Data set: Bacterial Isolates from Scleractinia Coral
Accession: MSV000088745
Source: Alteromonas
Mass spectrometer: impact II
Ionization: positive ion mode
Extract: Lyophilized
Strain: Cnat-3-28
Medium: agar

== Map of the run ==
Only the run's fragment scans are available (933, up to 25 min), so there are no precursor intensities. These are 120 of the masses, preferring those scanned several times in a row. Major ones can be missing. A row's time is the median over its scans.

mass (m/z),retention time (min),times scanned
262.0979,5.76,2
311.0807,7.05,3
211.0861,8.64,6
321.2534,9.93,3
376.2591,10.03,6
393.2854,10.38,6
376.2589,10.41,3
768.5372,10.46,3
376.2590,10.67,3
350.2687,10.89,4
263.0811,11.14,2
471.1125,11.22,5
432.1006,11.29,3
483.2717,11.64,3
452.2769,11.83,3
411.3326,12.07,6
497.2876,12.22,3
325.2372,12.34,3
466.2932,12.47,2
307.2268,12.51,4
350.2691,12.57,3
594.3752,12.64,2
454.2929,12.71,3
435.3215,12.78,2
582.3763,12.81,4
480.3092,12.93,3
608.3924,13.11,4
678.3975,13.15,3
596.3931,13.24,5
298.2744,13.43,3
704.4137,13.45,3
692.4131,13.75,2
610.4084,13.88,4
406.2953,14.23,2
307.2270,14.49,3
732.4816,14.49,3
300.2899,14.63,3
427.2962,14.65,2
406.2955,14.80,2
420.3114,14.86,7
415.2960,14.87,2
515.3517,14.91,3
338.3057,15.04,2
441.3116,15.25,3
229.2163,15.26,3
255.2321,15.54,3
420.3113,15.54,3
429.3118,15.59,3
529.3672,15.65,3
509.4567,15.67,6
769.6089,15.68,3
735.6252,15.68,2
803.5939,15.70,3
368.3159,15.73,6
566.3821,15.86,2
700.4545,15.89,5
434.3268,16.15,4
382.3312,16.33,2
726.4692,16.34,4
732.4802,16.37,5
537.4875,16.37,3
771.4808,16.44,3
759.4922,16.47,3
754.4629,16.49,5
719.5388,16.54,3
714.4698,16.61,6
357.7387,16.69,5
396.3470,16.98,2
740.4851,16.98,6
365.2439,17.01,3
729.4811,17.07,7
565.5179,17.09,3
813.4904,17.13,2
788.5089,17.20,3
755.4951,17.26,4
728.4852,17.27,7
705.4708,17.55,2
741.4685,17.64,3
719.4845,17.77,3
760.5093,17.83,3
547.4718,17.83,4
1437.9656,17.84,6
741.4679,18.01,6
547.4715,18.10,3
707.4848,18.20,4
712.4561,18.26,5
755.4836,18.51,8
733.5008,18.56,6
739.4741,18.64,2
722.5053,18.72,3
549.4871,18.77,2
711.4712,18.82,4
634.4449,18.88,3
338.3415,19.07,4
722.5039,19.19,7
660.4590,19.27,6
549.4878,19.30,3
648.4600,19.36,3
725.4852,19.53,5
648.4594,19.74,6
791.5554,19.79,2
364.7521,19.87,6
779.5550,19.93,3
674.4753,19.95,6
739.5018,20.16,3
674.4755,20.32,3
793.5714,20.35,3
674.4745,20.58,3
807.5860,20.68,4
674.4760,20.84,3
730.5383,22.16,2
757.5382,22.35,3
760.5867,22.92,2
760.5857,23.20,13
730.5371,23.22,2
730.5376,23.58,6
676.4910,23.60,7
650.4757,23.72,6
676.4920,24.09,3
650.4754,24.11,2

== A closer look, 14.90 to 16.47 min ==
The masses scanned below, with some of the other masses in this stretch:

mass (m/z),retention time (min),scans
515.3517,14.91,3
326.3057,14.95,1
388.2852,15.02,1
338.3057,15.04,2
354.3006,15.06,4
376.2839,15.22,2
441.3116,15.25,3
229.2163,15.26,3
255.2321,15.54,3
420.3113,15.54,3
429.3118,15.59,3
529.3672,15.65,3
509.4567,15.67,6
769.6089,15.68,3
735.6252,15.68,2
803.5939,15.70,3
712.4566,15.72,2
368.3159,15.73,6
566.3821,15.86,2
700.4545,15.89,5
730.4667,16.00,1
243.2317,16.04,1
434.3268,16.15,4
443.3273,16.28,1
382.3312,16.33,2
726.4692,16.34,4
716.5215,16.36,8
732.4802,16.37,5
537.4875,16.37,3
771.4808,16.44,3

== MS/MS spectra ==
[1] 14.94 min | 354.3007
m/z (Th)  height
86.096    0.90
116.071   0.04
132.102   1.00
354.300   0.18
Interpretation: Ion C21H40NO3+, likely [M+H]+ of C21H39NO3; structure open. Class: Carboxylic acids and derivatives.
Assigned peaks:
86.096 = C5H12N+
116.071 = C5H10NO2+
132.102 = C6H14NO2+
354.300 = C21H40NO3+ (precursor)

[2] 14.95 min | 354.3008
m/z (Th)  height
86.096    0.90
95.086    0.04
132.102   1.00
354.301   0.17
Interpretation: Ion C21H40NO3+, likely [M+H]+ of C21H39NO3; structure open. Class: Carboxylic acids and derivatives.
Assigned peaks:
86.096 = C5H12N+
95.086 = C7H11+
132.102 = C6H14NO2+
354.301 = C21H40NO3+ (precursor)

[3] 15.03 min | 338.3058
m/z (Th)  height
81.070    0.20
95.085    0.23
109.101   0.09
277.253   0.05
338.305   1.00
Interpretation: Ion formula C21H40NO2+; adduct and structure open.
Assigned peaks:
81.070 = C6H9+
95.085 = C7H11+
109.101 = C8H13+
277.253 = C19H33O+ loss of C2H7NO
338.305 = C21H40NO2+ (precursor)

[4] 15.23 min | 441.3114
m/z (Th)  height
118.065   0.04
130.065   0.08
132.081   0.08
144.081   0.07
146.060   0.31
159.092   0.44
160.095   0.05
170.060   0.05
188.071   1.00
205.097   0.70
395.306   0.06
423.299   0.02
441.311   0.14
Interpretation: Tentatively the lipid FA 16:1 amide of tryptophan (C27H40N2O3, [M+H]+).
Assigned peaks:
130.065 = C9H8N+
132.081 = C9H10N+
144.081 = C10H10N+
146.060 = C9H8NO+
159.092 = C10H11N2+
170.060 = C11H8NO+
188.071 = C11H10NO2+
205.097 = C11H13N2O2+
395.306 = C26H39N2O+ loss of CH2O2
441.311 = C27H41N2O3+ (precursor)

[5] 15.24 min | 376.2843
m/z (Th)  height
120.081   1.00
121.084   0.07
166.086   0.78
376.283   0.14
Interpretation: [M+H]+ of C23H37NO3; a weak lead is N-Tetradecanoylphenylalanine, CCCCCCCCCCCCCC(=O)NC(Cc1ccccc1)C(=O)O or something close to it. Class: Carboxylic acids and derivatives.
Assigned peaks:
120.081 = C8H10N+
166.086 = C9H12NO2+
376.283 = C23H38NO3+ (precursor)

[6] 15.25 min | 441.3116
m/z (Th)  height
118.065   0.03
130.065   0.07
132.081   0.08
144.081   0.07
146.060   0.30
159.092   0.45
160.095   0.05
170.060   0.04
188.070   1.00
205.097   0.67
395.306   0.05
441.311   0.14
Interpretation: Tentatively the lipid FA 16:1 amide of tryptophan (C27H40N2O3, [M+H]+).
Assigned peaks:
130.065 = C9H8N+
132.081 = C9H10N+
144.081 = C10H10N+
146.060 = C9H8NO+
159.092 = C10H11N2+
170.060 = C11H8NO+
188.070 = C11H10NO2+
205.097 = C11H13N2O2+
395.306 = C26H39N2O+ loss of CH2O2
441.311 = C27H41N2O3+ (precursor)

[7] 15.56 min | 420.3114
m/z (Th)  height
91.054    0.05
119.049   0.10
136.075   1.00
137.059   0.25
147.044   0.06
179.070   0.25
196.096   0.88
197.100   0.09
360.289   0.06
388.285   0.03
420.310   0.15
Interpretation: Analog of Tyr-C15:0 (CCCCCCCCCCCCCCC(=O)NC(Cc1ccc(O)cc1)C(=O)O); mass difference +14.0157, +CH2. So [M+H]+ of C25H41NO4. Reads as one more CH2 (methylated form or homolog).
Assigned peaks:
91.054 = C7H7+
119.049 = C8H7O+
136.075 = C8H10NO+
137.059 = C8H9O2+
147.044 = C9H7O2+
179.070 = C10H11O3+
196.096 = C10H14NO3+
360.289 = C23H38NO2+ loss of C2H4O2
420.310 = C25H42NO4+ (precursor)

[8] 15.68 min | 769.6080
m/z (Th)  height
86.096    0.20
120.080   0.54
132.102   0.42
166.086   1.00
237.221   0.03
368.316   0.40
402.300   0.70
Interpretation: Small ions: 120.080 C8H10N+, 86.096 C5H12N+. Commonly read as 120.080 (phenylalanine immonium), 86.096 (leucine or isoleucine immonium), though other structures fit.

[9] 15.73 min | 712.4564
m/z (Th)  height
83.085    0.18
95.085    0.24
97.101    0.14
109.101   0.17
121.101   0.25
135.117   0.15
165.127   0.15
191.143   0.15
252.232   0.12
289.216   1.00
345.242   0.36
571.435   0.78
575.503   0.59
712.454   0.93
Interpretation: Candidate ion formulas, none certain: C38H67NO9P+, score 0.15. Neutral losses: C2H8NO4P to 571.435. Small ions: 109.101 C8H13+, 97.101 C7H13+, 95.085 C7H11+, 83.085 C6H11+.

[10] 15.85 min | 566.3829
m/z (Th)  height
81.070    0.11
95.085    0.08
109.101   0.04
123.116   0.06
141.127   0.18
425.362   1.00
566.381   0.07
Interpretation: Ion formula C28H57NO8P+; adduct and structure open. Class: Glycerophospholipids.
Assigned peaks:
81.070 = C6H9+
95.085 = C7H11+
109.101 = C8H13+
123.116 = C9H15+
141.127 = C9H17O+
425.362 = C26H49O4+ loss of C2H8NO4P
566.381 = C28H57NO8P+ (precursor)

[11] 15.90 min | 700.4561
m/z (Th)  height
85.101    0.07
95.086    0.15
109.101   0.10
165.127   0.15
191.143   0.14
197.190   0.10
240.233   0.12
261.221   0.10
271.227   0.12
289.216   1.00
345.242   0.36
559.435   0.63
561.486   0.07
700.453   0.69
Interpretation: Likely the lipid PE 32:4;O (C37H66NO9P, [M+H]+).
Assigned peaks:
85.101 = C6H13+
95.086 = C7H11+
109.101 = C8H13+
165.127 = C11H17O+
191.143 = C13H19O+
197.190 = C13H25O+
240.233 = C15H30NO+
261.221 = C18H29O+
271.227 = C16H31O3+
289.216 = C19H29O2+
345.242 = C22H33O3+
559.435 = C35H59O5+ loss of C2H8NO4P
561.486 = C36H65O4+ loss of CH2NO5P
700.453 = C37H67NO9P+ (precursor)

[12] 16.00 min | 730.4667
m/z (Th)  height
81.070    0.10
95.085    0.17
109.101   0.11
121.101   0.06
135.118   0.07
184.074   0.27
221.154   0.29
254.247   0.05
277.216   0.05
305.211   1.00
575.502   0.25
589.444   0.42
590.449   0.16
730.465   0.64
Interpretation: Best ion formula, uncertain: C38H69NO10P+. Class: Glycerophospholipids.
Assigned peaks:
81.070 = C6H9+
95.085 = C7H11+
109.101 = C8H13+
184.074 = C5H15NO4P+
221.154 = C14H21O2+
254.247 = C16H32NO+
277.216 = C18H29O2+
305.211 = C19H29O3+
575.502 = C37H67O4+ loss of CH2NO6P
589.444 = C36H61O6+ loss of C2H8NO4P
730.465 = C38H69NO10P+ (precursor)

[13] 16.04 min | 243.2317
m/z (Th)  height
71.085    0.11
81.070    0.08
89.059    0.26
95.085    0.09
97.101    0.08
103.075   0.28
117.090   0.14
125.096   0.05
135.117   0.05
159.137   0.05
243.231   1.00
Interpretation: [M+H]+ of C15H30O2; probably Pentadecanoic acid, CCCCCCCCCCCCCCC(=O)O or a near isomer. Class: Fatty Acyls.
Assigned peaks:
71.085 = C5H11+ loss of C10H20O2
81.070 = C6H9+
95.085 = C7H11+
97.101 = C7H13+ loss of C8H18O2
103.075 = C5H11O2+ loss of C10H20
117.090 = C6H13O2+ loss of C9H18
125.096 = C8H13O+
159.137 = C9H19O2+ loss of C6H12
243.231 = C15H31O2+ (precursor)
Possible structures for C15H30O2 [M+H]+ (probability):
Pentadecanoic acid, CCCCCCCCCCCCCCC(=O)O, p=38%
Methyl tetradecanoate, CCCCCCCCCCCCCC(=O)OC, p=7%
not listed, p=55%

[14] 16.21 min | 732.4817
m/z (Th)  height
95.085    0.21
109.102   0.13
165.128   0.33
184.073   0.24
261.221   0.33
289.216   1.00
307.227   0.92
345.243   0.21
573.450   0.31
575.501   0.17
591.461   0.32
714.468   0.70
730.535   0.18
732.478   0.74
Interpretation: Best ion formula, uncertain: C38H71NO10P+.
Assigned peaks:
95.085 = C7H11+
109.102 = C8H13+
165.128 = C11H17O+
184.073 = C5H15NO4P+
261.221 = C18H29O+
289.216 = C19H29O2+
307.227 = C19H31O3+
345.243 = C22H33O3+
573.450 = C36H61O5+
575.501 = C37H67O4+ loss of CH4NO6P
591.461 = C36H63O6+ loss of C2H8NO4P
714.468 = C38H69NO9P+ loss of H2O
732.478 = C38H71NO10P+ (precursor)

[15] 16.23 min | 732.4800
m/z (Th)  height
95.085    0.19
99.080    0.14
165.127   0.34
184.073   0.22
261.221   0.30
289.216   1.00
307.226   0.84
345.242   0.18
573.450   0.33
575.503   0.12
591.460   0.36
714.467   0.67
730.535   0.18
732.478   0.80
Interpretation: Best ion formula, uncertain: C38H71NO10P+.
Assigned peaks:
95.085 = C7H11+
99.080 = C6H11O+
165.127 = C11H17O+
184.073 = C5H15NO4P+
261.221 = C18H29O+
289.216 = C19H29O2+
307.226 = C19H31O3+
345.242 = C22H33O3+
573.450 = C36H61O5+
575.503 = C37H67O4+ loss of CH4NO6P
591.460 = C36H63O6+ loss of C2H8NO4P
714.467 = C38H69NO9P+ loss of H2O
732.478 = C38H71NO10P+ (precursor)

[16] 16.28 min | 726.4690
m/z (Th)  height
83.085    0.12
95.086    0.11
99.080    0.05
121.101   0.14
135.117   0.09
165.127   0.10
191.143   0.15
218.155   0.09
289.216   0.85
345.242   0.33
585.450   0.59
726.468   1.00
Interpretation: Likely the lipid PE 34:5;O (C39H68NO9P, [M+H]+).
Assigned peaks:
83.085 = C6H11+
95.086 = C7H11+
99.080 = C6H11O+
165.127 = C11H17O+
191.143 = C13H19O+
218.155 = C14H20NO+
289.216 = C19H29O2+
345.242 = C22H33O3+
585.450 = C37H61O5+ loss of C2H8NO4P
726.468 = C39H69NO9P+ (precursor)

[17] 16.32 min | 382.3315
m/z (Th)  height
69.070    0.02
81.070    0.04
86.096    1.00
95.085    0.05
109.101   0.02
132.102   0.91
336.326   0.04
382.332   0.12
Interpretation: Ion C23H44NO3+, likely [M+H]+ of C23H43NO3; structure open. Class: Carboxylic acids and derivatives.
Assigned peaks:
86.096 = C5H12N+
95.085 = C7H11+
132.102 = C6H14NO2+
336.326 = C22H42NO+ loss of CH2O2
382.332 = C23H44NO3+ (precursor)

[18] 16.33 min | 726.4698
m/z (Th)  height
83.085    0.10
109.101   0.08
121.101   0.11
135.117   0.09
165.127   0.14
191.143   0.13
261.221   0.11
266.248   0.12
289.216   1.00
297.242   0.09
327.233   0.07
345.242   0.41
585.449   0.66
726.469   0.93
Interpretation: Likely the lipid PE 34:5;O (C39H68NO9P, [M+H]+).
Assigned peaks:
83.085 = C6H11+
109.101 = C8H13+
165.127 = C11H17O+
191.143 = C13H19O+
261.221 = C18H29O+
266.248 = C17H32NO+
289.216 = C19H29O2+
297.242 = C18H33O3+
327.233 = C22H31O2+
345.242 = C22H33O3+
585.449 = C37H61O5+ loss of C2H8NO4P
726.469 = C39H69NO9P+ (precursor)

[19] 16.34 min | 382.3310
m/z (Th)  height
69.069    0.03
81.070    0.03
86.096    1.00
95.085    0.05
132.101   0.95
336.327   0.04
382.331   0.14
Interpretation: Ion C23H44NO3+, likely [M+H]+ of C23H43NO3; structure open. Class: Carboxylic acids and derivatives.
Assigned peaks:
86.096 = C5H12N+
95.085 = C7H11+
132.101 = C6H14NO2+
336.327 = C22H42NO+ loss of CH2O2
382.331 = C23H44NO3+ (precursor)

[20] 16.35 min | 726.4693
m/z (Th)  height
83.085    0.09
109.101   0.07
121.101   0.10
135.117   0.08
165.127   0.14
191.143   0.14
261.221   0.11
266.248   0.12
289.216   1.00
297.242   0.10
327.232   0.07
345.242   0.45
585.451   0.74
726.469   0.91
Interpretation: Likely the lipid PE 34:5;O (C39H68NO9P, [M+H]+).
Assigned peaks:
83.085 = C6H11+
109.101 = C8H13+
165.127 = C11H17O+
191.143 = C13H19O+
261.221 = C18H29O+
266.248 = C17H32NO+
289.216 = C19H29O2+
297.242 = C18H33O3+
327.232 = C22H31O2+
345.242 = C22H33O3+
585.451 = C37H61O5+ loss of C2H8NO4P
726.469 = C39H69NO9P+ (precursor)

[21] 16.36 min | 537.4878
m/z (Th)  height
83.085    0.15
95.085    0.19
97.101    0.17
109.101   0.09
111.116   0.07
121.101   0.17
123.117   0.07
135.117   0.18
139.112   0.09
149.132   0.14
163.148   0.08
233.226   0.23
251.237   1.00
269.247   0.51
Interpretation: Ion formula C34H65O4+; adduct and structure open.
Assigned peaks:
83.085 = C6H11+
95.085 = C7H11+
97.101 = C7H13+
109.101 = C8H13+
111.116 = C8H15+
123.117 = C9H15+
139.112 = C9H15O+
149.132 = C11H17+
163.148 = C12H19+
233.226 = C17H29+
251.237 = C17H31O+
269.247 = C17H33O2+

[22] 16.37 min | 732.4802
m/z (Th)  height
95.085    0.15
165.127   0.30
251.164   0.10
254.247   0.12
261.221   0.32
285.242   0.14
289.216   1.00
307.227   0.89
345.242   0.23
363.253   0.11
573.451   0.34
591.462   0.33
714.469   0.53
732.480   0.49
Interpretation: Tentatively the lipid PS 32:2 (C38H70NO10P, [M+H]+).
Assigned peaks:
95.085 = C7H11+
165.127 = C11H17O+
251.164 = C15H23O3+
254.247 = C16H32NO+
261.221 = C18H29O+
285.242 = C17H33O3+
289.216 = C19H29O2+
307.227 = C19H31O3+
345.242 = C22H33O3+
363.253 = C22H35O4+
573.451 = C36H61O5+
591.462 = C36H63O6+ loss of C2H8NO4P
714.469 = C38H69NO9P+ loss of H2O
732.480 = C38H71NO10P+ (precursor)

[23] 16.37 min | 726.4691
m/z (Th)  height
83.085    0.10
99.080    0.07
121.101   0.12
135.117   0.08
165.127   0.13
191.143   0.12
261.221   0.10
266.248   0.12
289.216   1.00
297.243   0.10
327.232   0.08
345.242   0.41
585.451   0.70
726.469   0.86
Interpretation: Likely the lipid PE 34:5;O (C39H68NO9P, [M+H]+).
Assigned peaks:
83.085 = C6H11+
99.080 = C6H11O+
165.127 = C11H17O+
191.143 = C13H19O+
261.221 = C18H29O+
266.248 = C17H32NO+
289.216 = C19H29O2+
297.243 = C18H33O3+
327.232 = C22H31O2+
345.242 = C22H33O3+
585.451 = C37H61O5+ loss of C2H8NO4P
726.469 = C39H69NO9P+ (precursor)

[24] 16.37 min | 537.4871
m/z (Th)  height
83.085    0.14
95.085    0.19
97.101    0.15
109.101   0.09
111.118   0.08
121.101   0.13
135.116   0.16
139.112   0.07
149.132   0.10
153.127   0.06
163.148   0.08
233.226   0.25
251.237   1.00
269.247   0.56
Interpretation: Ion formula C34H65O4+; adduct and structure open. Class: Fatty Acyls.
Assigned peaks:
83.085 = C6H11+
95.085 = C7H11+
97.101 = C7H13+
109.101 = C8H13+
111.118 = C8H15+
139.112 = C9H15O+
149.132 = C11H17+
153.127 = C10H17O+
163.148 = C12H19+
233.226 = C17H29+
251.237 = C17H31O+
269.247 = C17H33O2+

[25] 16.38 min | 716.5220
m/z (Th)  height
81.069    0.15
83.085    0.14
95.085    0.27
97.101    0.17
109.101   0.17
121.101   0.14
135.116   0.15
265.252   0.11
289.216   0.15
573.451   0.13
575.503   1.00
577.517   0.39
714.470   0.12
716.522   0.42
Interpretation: Fragments are those of a phosphatidylethanolamine. Mass fits PE 34:2, C39H74NO8P, as [M+H]+. Only the total of carbons and double bonds is known.
Assigned peaks:
81.069 = C6H9+
83.085 = C6H11+
95.085 = C7H11+
97.101 = C7H13+
109.101 = C8H13+
265.252 = C18H33O+
289.216 = C19H29O2+
573.451 = C36H61O5+
575.503 = C37H67O4+ loss of C2H8NO4P
577.517 = C37H69O4+ loss of C2H6NO4P
716.522 = C39H75NO8P+ (precursor)

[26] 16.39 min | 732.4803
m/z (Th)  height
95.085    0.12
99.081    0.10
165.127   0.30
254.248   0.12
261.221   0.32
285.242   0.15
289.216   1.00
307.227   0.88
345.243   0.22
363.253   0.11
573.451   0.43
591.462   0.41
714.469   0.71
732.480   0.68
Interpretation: Tentatively the lipid PS 32:2 (C38H70NO10P, [M+H]+).
Assigned peaks:
95.085 = C7H11+
99.081 = C6H11O+
165.127 = C11H17O+
254.248 = C16H32NO+
261.221 = C18H29O+
285.242 = C17H33O3+
289.216 = C19H29O2+
307.227 = C19H31O3+
345.243 = C22H33O3+
363.253 = C22H35O4+
573.451 = C36H61O5+
591.462 = C36H63O6+ loss of C2H8NO4P
714.469 = C38H69NO9P+ loss of H2O
732.480 = C38H71NO10P+ (precursor)

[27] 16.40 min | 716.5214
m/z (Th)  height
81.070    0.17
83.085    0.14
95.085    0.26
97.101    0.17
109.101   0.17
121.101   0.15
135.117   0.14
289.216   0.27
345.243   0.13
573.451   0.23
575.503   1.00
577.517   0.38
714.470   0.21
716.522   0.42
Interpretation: PE 34:2, C39H74NO8P, [M+H]+; phosphatidylethanolamine by its class-specific fragments.
Assigned peaks:
81.070 = C6H9+
83.085 = C6H11+
95.085 = C7H11+
97.101 = C7H13+
109.101 = C8H13+
289.216 = C19H29O2+
345.243 = C22H33O3+
573.451 = C36H61O5+
575.503 = C37H67O4+ loss of C2H8NO4P
577.517 = C37H69O4+ loss of C2H6NO4P
716.522 = C39H75NO8P+ (precursor)

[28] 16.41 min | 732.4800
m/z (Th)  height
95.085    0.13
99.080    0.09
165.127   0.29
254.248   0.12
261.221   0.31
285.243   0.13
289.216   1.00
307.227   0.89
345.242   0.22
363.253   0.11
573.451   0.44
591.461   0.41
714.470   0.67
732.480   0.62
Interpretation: Tentatively the lipid PS 32:2 (C38H70NO10P, [M+H]+).
Assigned peaks:
95.085 = C7H11+
99.080 = C6H11O+
165.127 = C11H17O+
254.248 = C16H32NO+
261.221 = C18H29O+
285.243 = C17H33O3+
289.216 = C19H29O2+
307.227 = C19H31O3+
345.242 = C22H33O3+
363.253 = C22H35O4+
573.451 = C36H61O5+
591.461 = C36H63O6+ loss of C2H8NO4P
714.470 = C38H69NO9P+ loss of H2O
732.480 = C38H71NO10P+ (precursor)

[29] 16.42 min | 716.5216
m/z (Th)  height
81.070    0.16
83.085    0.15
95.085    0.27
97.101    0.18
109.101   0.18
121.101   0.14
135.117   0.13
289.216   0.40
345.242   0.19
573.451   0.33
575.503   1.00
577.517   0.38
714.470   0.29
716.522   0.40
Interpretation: PE 34:2, C39H74NO8P, [M+H]+; phosphatidylethanolamine by its class-specific fragments.
Assigned peaks:
81.070 = C6H9+
83.085 = C6H11+
95.085 = C7H11+
97.101 = C7H13+
109.101 = C8H13+
289.216 = C19H29O2+
345.242 = C22H33O3+
573.451 = C36H61O5+
575.503 = C37H67O4+ loss of C2H8NO4P
577.517 = C37H69O4+ loss of C2H6NO4P
716.522 = C39H75NO8P+ (precursor)

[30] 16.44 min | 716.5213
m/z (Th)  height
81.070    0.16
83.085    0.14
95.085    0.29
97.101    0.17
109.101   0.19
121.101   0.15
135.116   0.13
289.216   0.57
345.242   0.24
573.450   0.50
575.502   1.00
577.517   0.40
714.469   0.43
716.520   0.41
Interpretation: PE 34:2, C39H74NO8P, [M+H]+; phosphatidylethanolamine by its class-specific fragments.
Assigned peaks:
81.070 = C6H9+
83.085 = C6H11+
95.085 = C7H11+
97.101 = C7H13+
109.101 = C8H13+
289.216 = C19H29O2+
345.242 = C22H33O3+
573.450 = C36H61O5+
575.502 = C37H67O4+ loss of C2H8NO4P
577.517 = C37H69O4+ loss of C2H6NO4P
716.520 = C39H75NO8P+ (precursor)

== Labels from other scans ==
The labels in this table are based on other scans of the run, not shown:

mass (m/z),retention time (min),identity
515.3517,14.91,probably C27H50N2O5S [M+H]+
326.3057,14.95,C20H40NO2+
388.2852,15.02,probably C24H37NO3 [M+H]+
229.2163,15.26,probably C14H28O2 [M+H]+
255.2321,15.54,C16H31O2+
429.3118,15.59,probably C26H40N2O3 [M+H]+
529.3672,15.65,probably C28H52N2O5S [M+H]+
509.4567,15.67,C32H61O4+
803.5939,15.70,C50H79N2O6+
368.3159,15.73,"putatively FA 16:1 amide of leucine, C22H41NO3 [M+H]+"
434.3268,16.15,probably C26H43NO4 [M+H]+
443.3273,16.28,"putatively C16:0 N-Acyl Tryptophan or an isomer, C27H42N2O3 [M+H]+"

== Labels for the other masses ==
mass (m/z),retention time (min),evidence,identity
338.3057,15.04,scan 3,C21H40NO2+
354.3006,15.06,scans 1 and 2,probably C21H39NO3 [M+H]+
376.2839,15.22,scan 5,"tentatively N-Tetradecanoylphenylalanine or an isomer, C23H37NO3 [M+H]+"
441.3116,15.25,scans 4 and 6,"tentatively FA 16:1 amide of tryptophan, C27H40N2O3 [M+H]+"
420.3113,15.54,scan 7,probably C25H41NO4 [M+H]+
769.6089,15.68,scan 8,unknown
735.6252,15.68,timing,probably [2M+H]+ of the molecule that gives 368.3159 (putatively FA 16:1 amide of leucine)
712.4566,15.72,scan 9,unknown
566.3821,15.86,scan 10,C28H57NO8P+
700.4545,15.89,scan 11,"likely PE 32:4;O, C37H66NO9P [M+H]+"
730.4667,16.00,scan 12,tentatively C38H69NO10P+
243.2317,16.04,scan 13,"likely Pentadecanoic acid or an isomer, C15H30O2 [M+H]+"
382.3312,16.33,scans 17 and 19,probably C23H43NO3 [M+H]+
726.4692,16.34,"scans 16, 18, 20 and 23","likely PE 34:5;O, C39H68NO9P [M+H]+"
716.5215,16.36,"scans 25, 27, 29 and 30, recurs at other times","PE 34:2, C39H74NO8P [M+H]+ (perhaps background, or a peak's tail)"
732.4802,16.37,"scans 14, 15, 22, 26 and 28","tentatively PS 32:2, C38H70NO10P [M+H]+"
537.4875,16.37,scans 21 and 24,C34H65O4+
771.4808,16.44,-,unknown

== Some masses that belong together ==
- At 15.73 min, 2 masses probably come from one molecule, putatively FA 16:1 amide of leucine (C22H41NO3): 368.3159 [M+H]+ and 735.6252 [2M+H]+.